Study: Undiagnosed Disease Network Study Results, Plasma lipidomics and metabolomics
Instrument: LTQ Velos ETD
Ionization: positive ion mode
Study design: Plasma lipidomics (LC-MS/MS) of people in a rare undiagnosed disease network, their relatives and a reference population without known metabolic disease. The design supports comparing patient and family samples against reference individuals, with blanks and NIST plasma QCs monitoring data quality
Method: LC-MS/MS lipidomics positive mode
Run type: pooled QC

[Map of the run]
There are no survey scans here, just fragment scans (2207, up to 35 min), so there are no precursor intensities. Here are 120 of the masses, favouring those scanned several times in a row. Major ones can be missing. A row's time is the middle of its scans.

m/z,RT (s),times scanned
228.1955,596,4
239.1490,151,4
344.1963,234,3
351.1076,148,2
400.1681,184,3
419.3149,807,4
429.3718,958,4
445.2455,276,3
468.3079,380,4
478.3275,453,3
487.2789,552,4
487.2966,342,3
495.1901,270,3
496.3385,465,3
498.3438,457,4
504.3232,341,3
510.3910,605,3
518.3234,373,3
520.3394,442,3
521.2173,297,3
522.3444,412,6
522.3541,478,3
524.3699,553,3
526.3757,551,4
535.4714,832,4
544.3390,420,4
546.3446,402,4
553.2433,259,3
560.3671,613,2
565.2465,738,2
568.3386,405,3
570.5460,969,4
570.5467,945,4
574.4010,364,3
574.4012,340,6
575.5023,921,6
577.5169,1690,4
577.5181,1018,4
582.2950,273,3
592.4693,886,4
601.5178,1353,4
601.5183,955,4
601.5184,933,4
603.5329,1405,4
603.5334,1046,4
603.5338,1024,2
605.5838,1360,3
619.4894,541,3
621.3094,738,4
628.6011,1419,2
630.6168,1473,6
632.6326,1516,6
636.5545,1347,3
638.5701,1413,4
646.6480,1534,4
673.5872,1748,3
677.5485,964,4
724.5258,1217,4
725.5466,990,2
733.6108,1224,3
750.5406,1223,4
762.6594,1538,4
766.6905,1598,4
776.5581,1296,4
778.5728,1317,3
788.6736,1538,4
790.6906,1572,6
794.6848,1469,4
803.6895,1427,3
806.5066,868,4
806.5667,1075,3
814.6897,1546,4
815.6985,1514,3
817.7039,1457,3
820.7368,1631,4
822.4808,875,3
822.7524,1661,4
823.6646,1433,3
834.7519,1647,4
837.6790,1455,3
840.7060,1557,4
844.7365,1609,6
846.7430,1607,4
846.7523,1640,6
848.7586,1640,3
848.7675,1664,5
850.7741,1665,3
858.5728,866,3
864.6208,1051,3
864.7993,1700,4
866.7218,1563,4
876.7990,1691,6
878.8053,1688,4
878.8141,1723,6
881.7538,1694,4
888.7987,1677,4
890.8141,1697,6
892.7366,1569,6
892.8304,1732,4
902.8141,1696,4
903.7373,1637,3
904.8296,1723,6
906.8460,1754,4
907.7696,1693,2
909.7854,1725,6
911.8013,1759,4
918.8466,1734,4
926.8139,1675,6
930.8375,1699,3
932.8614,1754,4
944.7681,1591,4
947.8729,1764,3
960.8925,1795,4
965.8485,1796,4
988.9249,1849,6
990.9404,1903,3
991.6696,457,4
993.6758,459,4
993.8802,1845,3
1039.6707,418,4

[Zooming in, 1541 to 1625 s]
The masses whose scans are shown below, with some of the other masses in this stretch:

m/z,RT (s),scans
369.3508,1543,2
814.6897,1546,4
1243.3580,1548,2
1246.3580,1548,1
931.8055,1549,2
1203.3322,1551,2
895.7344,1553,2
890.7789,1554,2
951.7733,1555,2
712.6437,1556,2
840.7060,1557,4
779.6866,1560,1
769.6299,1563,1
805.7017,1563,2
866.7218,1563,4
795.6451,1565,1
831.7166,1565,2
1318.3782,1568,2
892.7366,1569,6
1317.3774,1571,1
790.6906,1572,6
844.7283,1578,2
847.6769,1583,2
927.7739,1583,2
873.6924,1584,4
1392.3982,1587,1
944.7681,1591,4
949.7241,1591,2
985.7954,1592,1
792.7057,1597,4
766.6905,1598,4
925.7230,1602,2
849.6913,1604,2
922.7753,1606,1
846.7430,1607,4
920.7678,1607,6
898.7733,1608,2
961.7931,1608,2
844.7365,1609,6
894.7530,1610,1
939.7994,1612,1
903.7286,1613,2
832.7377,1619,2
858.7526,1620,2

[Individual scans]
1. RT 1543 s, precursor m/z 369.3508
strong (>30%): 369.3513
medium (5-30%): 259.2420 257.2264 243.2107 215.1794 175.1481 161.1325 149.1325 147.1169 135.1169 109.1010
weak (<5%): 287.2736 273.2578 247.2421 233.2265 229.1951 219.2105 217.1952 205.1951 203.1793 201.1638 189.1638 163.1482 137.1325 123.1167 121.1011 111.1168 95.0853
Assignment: The ion is C27H45+. Estimated probability 1.00. Likely class: Steroids and steroid derivatives.
Peaks:
- 95.0853 C7H11+
- 109.1010 C8H13+
- 111.1168 C8H15+
- 121.1011 C9H13+
- 123.1167 C9H15+
- 135.1169 C10H15+
- 137.1325 C10H17+
- 147.1169 C11H15+
- 149.1325 C11H17+
- 161.1325 C12H17+
- 163.1482 C12H19+
- 175.1481 C13H19+
- 189.1638 C14H21+
- 201.1638 C15H21+
- 203.1793 C15H23+
- 205.1951 C15H25+
- 215.1794 C16H23+
- 217.1952 C16H25+
- 219.2105 C16H27+
- 229.1951 C17H25+
- 233.2265 C17H29+
- 243.2107 C18H27+
- 247.2421 C18H31+
- 257.2264 C19H29+
- 259.2420 C19H31+
- 273.2578 C20H33+ (C7H12 lost)
- 287.2736 C21H35+ (C6H10 lost)
- 369.3513 C27H45+ (precursor)

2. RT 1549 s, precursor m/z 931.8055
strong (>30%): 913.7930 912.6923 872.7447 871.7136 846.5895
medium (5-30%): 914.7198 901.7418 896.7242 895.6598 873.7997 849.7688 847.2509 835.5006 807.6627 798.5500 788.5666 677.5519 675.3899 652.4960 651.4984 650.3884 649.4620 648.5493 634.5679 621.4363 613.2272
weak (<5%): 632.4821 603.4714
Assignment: Best ion formula, uncertain: C57H107N2O7+. This ion alone may not settle the call.

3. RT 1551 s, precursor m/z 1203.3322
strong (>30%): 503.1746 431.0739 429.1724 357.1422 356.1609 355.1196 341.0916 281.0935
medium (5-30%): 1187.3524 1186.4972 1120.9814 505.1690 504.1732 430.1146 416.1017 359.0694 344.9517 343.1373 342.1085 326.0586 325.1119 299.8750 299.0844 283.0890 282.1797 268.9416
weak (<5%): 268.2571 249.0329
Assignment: Reads as siloxane background ion. A better scan would help confirm this. Estimated probability 0.93.

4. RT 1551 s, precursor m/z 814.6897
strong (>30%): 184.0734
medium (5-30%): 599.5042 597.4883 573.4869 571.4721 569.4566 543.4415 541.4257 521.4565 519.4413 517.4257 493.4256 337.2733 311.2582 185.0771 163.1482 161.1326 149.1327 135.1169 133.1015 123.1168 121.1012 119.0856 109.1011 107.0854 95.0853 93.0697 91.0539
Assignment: Lipid: TG 48:5 (C51H88O6, [M+NH4]+).
Peaks:
- 91.0539 C7H7+
- 93.0697 C7H9+
- 95.0853 C7H11+
- 107.0854 C8H11+
- 109.1011 C8H13+
- 119.0856 C9H11+
- 121.1012 C9H13+
- 123.1168 C9H15+
- 133.1015 C10H13+
- 135.1169 C10H15+
- 149.1327 C11H17+
- 161.1326 C12H17+
- 163.1482 C12H19+
- 311.2582 C19H35O3+
- 337.2733 C21H37O3+
- 493.4256 C31H57O4+
- 517.4257 C33H57O4+
- 519.4413 C33H59O4+
- 521.4565 C33H61O4+
- 541.4257 C35H57O4+
- 543.4415 C35H59O4+
- 569.4566 C37H61O4+
- 571.4721 C37H63O4+
- 573.4869 C37H65O4+
- 597.4883 C39H65O4+
- 599.5042 C39H67O4+

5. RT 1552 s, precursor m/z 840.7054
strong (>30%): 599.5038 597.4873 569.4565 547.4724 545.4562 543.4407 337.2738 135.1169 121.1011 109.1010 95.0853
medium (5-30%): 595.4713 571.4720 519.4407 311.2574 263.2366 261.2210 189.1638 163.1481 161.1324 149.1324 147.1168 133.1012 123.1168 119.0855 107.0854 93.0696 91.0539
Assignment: [M+NH4]+ of TG 50:6, C53H90O6 (rule-based lipid annotation).
Peaks:
- 91.0539 C7H7+
- 93.0696 C7H9+
- 95.0853 C7H11+
- 107.0854 C8H11+
- 109.1010 C8H13+
- 119.0855 C9H11+
- 121.1011 C9H13+
- 123.1168 C9H15+
- 133.1012 C10H13+
- 135.1169 C10H15+
- 147.1168 C11H15+
- 149.1324 C11H17+
- 161.1324 C12H17+
- 163.1481 C12H19+
- 189.1638 C14H21+
- 261.2210 C18H29O+
- 263.2366 C18H31O+
- 311.2574 C19H35O3+
- 337.2738 C21H37O3+
- 519.4407 C33H59O4+
- 543.4407 C35H59O4+
- 545.4562 C35H61O4+
- 547.4724 C35H63O4+
- 569.4565 C37H61O4+
- 571.4720 C37H63O4+
- 595.4713 C39H63O4+
- 597.4873 C39H65O4+
- 599.5038 C39H67O4+

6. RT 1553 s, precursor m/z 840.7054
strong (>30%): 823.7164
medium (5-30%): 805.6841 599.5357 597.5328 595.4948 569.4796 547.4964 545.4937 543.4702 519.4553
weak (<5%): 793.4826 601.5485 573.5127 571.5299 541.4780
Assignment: The ion is C53H94NO6+. A better scan would help confirm this. Much of the strong signal is not assigned to this ion.

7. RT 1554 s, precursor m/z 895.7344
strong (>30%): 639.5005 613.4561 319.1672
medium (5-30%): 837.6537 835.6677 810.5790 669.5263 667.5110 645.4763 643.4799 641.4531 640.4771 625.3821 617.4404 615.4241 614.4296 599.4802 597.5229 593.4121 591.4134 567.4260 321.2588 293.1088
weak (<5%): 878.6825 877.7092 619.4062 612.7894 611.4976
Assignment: The ion is C55H100NaO7+. A better scan would help confirm this.

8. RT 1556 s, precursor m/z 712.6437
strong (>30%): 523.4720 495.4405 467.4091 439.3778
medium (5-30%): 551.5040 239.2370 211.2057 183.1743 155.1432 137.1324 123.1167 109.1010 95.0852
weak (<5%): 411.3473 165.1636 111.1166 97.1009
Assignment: Lipid: TG 40:0 (C43H82O6, [M+NH4]+).
Peaks:
- 95.0852 C7H11+
- 97.1009 C7H13+
- 109.1010 C8H13+
- 123.1167 C9H15+
- 137.1324 C10H17+
- 155.1432 C10H19O+
- 183.1743 C12H23O+
- 211.2057 C14H27O+
- 239.2370 C16H31O+
- 411.3473 C25H47O4+
- 439.3778 C27H51O4+
- 467.4091 C29H55O4+
- 495.4405 C31H59O4+
- 523.4720 C33H63O4+
- 551.5040 C35H67O4+

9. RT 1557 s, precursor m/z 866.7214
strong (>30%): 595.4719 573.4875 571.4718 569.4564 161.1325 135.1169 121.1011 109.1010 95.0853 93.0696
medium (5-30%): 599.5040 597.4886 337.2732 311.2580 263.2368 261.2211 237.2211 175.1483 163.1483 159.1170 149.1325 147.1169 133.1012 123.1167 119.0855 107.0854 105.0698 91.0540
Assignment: Lipid: TG 52:7 (C55H92O6, [M+NH4]+).
Peaks:
- 91.0540 C7H7+
- 93.0696 C7H9+
- 95.0853 C7H11+
- 105.0698 C8H9+
- 107.0854 C8H11+
- 109.1010 C8H13+
- 119.0855 C9H11+
- 121.1011 C9H13+
- 123.1167 C9H15+
- 133.1012 C10H13+
- 135.1169 C10H15+
- 147.1169 C11H15+
- 149.1325 C11H17+
- 159.1170 C12H15+
- 161.1325 C12H17+
- 163.1483 C12H19+
- 175.1483 C13H19+
- 237.2211 C16H29O+
- 261.2211 C18H29O+
- 263.2368 C18H31O+
- 311.2580 C19H35O3+
- 337.2732 C21H37O3+
- 569.4564 C37H61O4+
- 571.4718 C37H63O4+
- 573.4875 C37H65O4+
- 595.4719 C39H63O4+
- 597.4886 C39H65O4+
- 599.5040 C39H67O4+

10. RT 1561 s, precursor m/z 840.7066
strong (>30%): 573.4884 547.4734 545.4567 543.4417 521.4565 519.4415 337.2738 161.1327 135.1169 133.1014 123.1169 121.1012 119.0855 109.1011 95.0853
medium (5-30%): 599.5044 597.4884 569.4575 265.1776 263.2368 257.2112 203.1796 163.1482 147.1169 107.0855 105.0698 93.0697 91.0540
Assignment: Lipid: TG 50:6 (C53H90O6, [M+NH4]+).
Peaks:
- 91.0540 C7H7+
- 93.0697 C7H9+
- 95.0853 C7H11+
- 105.0698 C8H9+
- 107.0855 C8H11+
- 109.1011 C8H13+
- 119.0855 C9H11+
- 121.1012 C9H13+
- 123.1169 C9H15+
- 133.1014 C10H13+
- 135.1169 C10H15+
- 147.1169 C11H15+
- 161.1327 C12H17+
- 163.1482 C12H19+
- 203.1796 C15H23+
- 257.2112 C15H29O3+
- 263.2368 C18H31O+
- 337.2738 C21H37O3+
- 519.4415 C33H59O4+
- 521.4565 C33H61O4+
- 543.4417 C35H59O4+
- 545.4567 C35H61O4+
- 547.4734 C35H63O4+
- 569.4575 C37H61O4+
- 573.4884 C37H65O4+
- 597.4884 C39H65O4+
- 599.5044 C39H67O4+

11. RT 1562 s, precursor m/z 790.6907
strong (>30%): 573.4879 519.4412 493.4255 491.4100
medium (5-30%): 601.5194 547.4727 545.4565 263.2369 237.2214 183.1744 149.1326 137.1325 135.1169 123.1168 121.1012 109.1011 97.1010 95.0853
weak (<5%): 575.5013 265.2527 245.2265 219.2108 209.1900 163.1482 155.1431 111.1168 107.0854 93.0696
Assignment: triacylglycerol; TG 46:3; C49H88O6; [M+NH4]+.
Peaks:
- 95.0853 C7H11+
- 97.1010 C7H13+
- 107.0854 C8H11+
- 109.1011 C8H13+
- 111.1168 C8H15+
- 121.1012 C9H13+
- 123.1168 C9H15+
- 135.1169 C10H15+
- 137.1325 C10H17+
- 149.1326 C11H17+
- 155.1431 C10H19O+
- 163.1482 C12H19+
- 183.1744 C12H23O+
- 209.1900 C14H25O+
- 219.2108 C16H27+
- 237.2214 C16H29O+
- 245.2265 C18H29+
- 263.2369 C18H31O+
- 265.2527 C18H33O+
- 491.4100 C31H55O4+
- 493.4255 C31H57O4+
- 519.4412 C33H59O4+
- 545.4565 C35H61O4+
- 547.4727 C35H63O4+
- 573.4879 C37H65O4+
- 601.5194 C39H69O4+

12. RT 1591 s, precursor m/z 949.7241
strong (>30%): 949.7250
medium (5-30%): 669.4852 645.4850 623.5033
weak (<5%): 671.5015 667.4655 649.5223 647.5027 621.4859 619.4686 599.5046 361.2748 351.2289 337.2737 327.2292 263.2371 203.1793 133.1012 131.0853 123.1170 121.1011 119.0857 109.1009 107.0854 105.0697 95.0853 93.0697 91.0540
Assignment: Best ion formula, uncertain: C61H98NaO6+.
Peaks:
- 91.0540 C7H7+
- 93.0697 C7H9+
- 95.0853 C7H11+
- 109.1009 C8H13+
- 119.0857 C9H11+
- 121.1011 C9H13+
- 133.1012 C10H13+
- 203.1793 C15H23+
- 327.2292 C20H32NaO2+
- 337.2737 C21H37O3+
- 351.2289 C22H32NaO2+
- 599.5046 C39H67O4+
- 619.4686 C39H64NaO4+
- 623.5033 C41H67O4+
- 949.7250 C61H98NaO6+ (precursor)

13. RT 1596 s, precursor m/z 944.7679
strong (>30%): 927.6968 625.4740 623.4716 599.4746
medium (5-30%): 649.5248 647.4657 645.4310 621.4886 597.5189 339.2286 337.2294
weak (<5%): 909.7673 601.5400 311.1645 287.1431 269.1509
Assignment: Best ion formula, uncertain: C61H102NO6+. A better scan would help confirm this.

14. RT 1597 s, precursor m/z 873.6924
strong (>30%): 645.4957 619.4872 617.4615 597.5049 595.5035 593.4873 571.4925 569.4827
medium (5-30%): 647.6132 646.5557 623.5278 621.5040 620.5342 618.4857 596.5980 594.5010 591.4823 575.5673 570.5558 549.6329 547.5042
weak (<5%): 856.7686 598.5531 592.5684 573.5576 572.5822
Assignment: Best ion formula, uncertain: C55H94NaO6+. A better scan would help confirm this.

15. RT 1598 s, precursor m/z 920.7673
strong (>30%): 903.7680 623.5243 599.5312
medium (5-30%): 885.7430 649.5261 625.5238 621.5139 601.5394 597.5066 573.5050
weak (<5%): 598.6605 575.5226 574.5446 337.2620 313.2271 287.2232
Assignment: Best ion formula, uncertain: C59H102NO6+. A better scan would help confirm this. Estimated probability 0.84.
Peaks:
- 597.5066 C36H69O6+
- 601.5394 C36H73O6+
- 623.5243 C38H71O6+
- 649.5261 C39H71NO6+•
- 903.7680 C59H101NO5+•

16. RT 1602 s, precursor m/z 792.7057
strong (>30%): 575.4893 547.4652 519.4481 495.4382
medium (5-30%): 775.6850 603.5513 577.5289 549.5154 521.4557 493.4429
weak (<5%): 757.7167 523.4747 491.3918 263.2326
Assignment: The ion is C49H94NO6+.

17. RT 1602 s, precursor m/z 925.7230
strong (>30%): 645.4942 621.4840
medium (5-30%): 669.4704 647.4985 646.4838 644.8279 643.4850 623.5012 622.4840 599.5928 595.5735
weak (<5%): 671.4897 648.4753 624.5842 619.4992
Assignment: Best ion formula, uncertain: C59H98NaO6+. A better scan would help confirm this.

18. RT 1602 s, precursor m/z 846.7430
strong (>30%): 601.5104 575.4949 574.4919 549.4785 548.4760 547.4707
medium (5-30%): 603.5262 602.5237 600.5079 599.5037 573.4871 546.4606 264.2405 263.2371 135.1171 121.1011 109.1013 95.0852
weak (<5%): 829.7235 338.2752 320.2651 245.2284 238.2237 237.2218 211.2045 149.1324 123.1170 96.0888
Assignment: The ion is C53H98NO6+. What was isolated is the M+2 isotope of that ion.

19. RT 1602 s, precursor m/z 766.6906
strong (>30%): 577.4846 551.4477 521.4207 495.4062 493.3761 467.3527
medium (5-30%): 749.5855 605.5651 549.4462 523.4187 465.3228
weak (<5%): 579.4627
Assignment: Best ion formula, uncertain: C47H92NO6+. Much of the strong signal is not assigned to this ion.

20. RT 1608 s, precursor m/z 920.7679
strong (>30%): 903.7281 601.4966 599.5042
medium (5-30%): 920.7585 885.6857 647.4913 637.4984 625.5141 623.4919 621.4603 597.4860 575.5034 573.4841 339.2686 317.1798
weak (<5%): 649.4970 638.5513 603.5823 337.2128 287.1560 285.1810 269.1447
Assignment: The ion is C59H102NO6+.

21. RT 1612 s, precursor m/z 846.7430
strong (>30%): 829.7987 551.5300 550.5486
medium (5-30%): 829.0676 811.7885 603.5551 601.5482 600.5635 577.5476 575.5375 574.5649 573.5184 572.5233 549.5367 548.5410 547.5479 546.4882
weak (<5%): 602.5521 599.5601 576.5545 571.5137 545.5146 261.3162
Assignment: Best ion formula, uncertain: C53H98NO6+. What was isolated is the M+2 isotope of that ion.

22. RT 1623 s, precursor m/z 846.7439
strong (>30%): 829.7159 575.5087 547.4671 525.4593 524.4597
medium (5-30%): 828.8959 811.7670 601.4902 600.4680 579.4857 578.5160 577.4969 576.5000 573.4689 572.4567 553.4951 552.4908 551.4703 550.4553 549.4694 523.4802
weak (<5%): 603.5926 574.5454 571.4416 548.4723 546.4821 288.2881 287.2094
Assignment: The ion is C53H98NO6+. What was isolated is the M+2 isotope of that ion.

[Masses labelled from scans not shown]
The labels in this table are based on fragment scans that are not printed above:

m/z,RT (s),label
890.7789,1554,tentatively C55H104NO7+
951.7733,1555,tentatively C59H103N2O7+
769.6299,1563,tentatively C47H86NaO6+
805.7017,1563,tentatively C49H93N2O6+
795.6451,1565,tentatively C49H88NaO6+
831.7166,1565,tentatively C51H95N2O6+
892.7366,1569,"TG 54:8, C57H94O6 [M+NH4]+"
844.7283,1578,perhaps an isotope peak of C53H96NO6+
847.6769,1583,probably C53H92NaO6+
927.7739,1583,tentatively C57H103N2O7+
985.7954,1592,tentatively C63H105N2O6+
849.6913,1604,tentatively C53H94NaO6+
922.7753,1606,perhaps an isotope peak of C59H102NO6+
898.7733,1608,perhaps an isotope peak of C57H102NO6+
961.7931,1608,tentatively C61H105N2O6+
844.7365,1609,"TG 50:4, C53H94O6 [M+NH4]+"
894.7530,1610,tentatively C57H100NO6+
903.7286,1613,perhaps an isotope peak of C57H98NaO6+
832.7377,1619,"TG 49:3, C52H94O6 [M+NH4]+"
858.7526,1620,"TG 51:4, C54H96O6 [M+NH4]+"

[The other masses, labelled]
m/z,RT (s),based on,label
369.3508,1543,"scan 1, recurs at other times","C27H45+ (perhaps background, or a peak's tail)"
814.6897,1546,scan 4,"TG 48:5, C51H88O6 [M+NH4]+"
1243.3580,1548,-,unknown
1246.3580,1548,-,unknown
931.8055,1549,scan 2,tentatively C57H107N2O7+
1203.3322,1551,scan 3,probably a siloxane background ion
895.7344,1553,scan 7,probably C55H100NaO7+
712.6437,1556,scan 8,"TG 40:0, C43H82O6 [M+NH4]+"
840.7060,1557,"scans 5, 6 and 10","TG 50:6, C53H90O6 [M+NH4]+"
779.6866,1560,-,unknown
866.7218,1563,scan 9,"TG 52:7, C55H92O6 [M+NH4]+"
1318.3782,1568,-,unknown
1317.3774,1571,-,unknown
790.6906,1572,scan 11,"TG 46:3, C49H88O6 [M+NH4]+"
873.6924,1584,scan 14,tentatively C55H94NaO6+
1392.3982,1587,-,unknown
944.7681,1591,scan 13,tentatively C61H102NO6+
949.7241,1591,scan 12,tentatively C61H98NaO6+
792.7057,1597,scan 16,probably C49H94NO6+
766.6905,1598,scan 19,tentatively C47H92NO6+ (the spectrum may be mixed)
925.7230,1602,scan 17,tentatively C59H98NaO6+
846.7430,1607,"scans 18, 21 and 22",perhaps an isotope peak of C53H98NO6+
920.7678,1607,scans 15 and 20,tentatively C59H102NO6+
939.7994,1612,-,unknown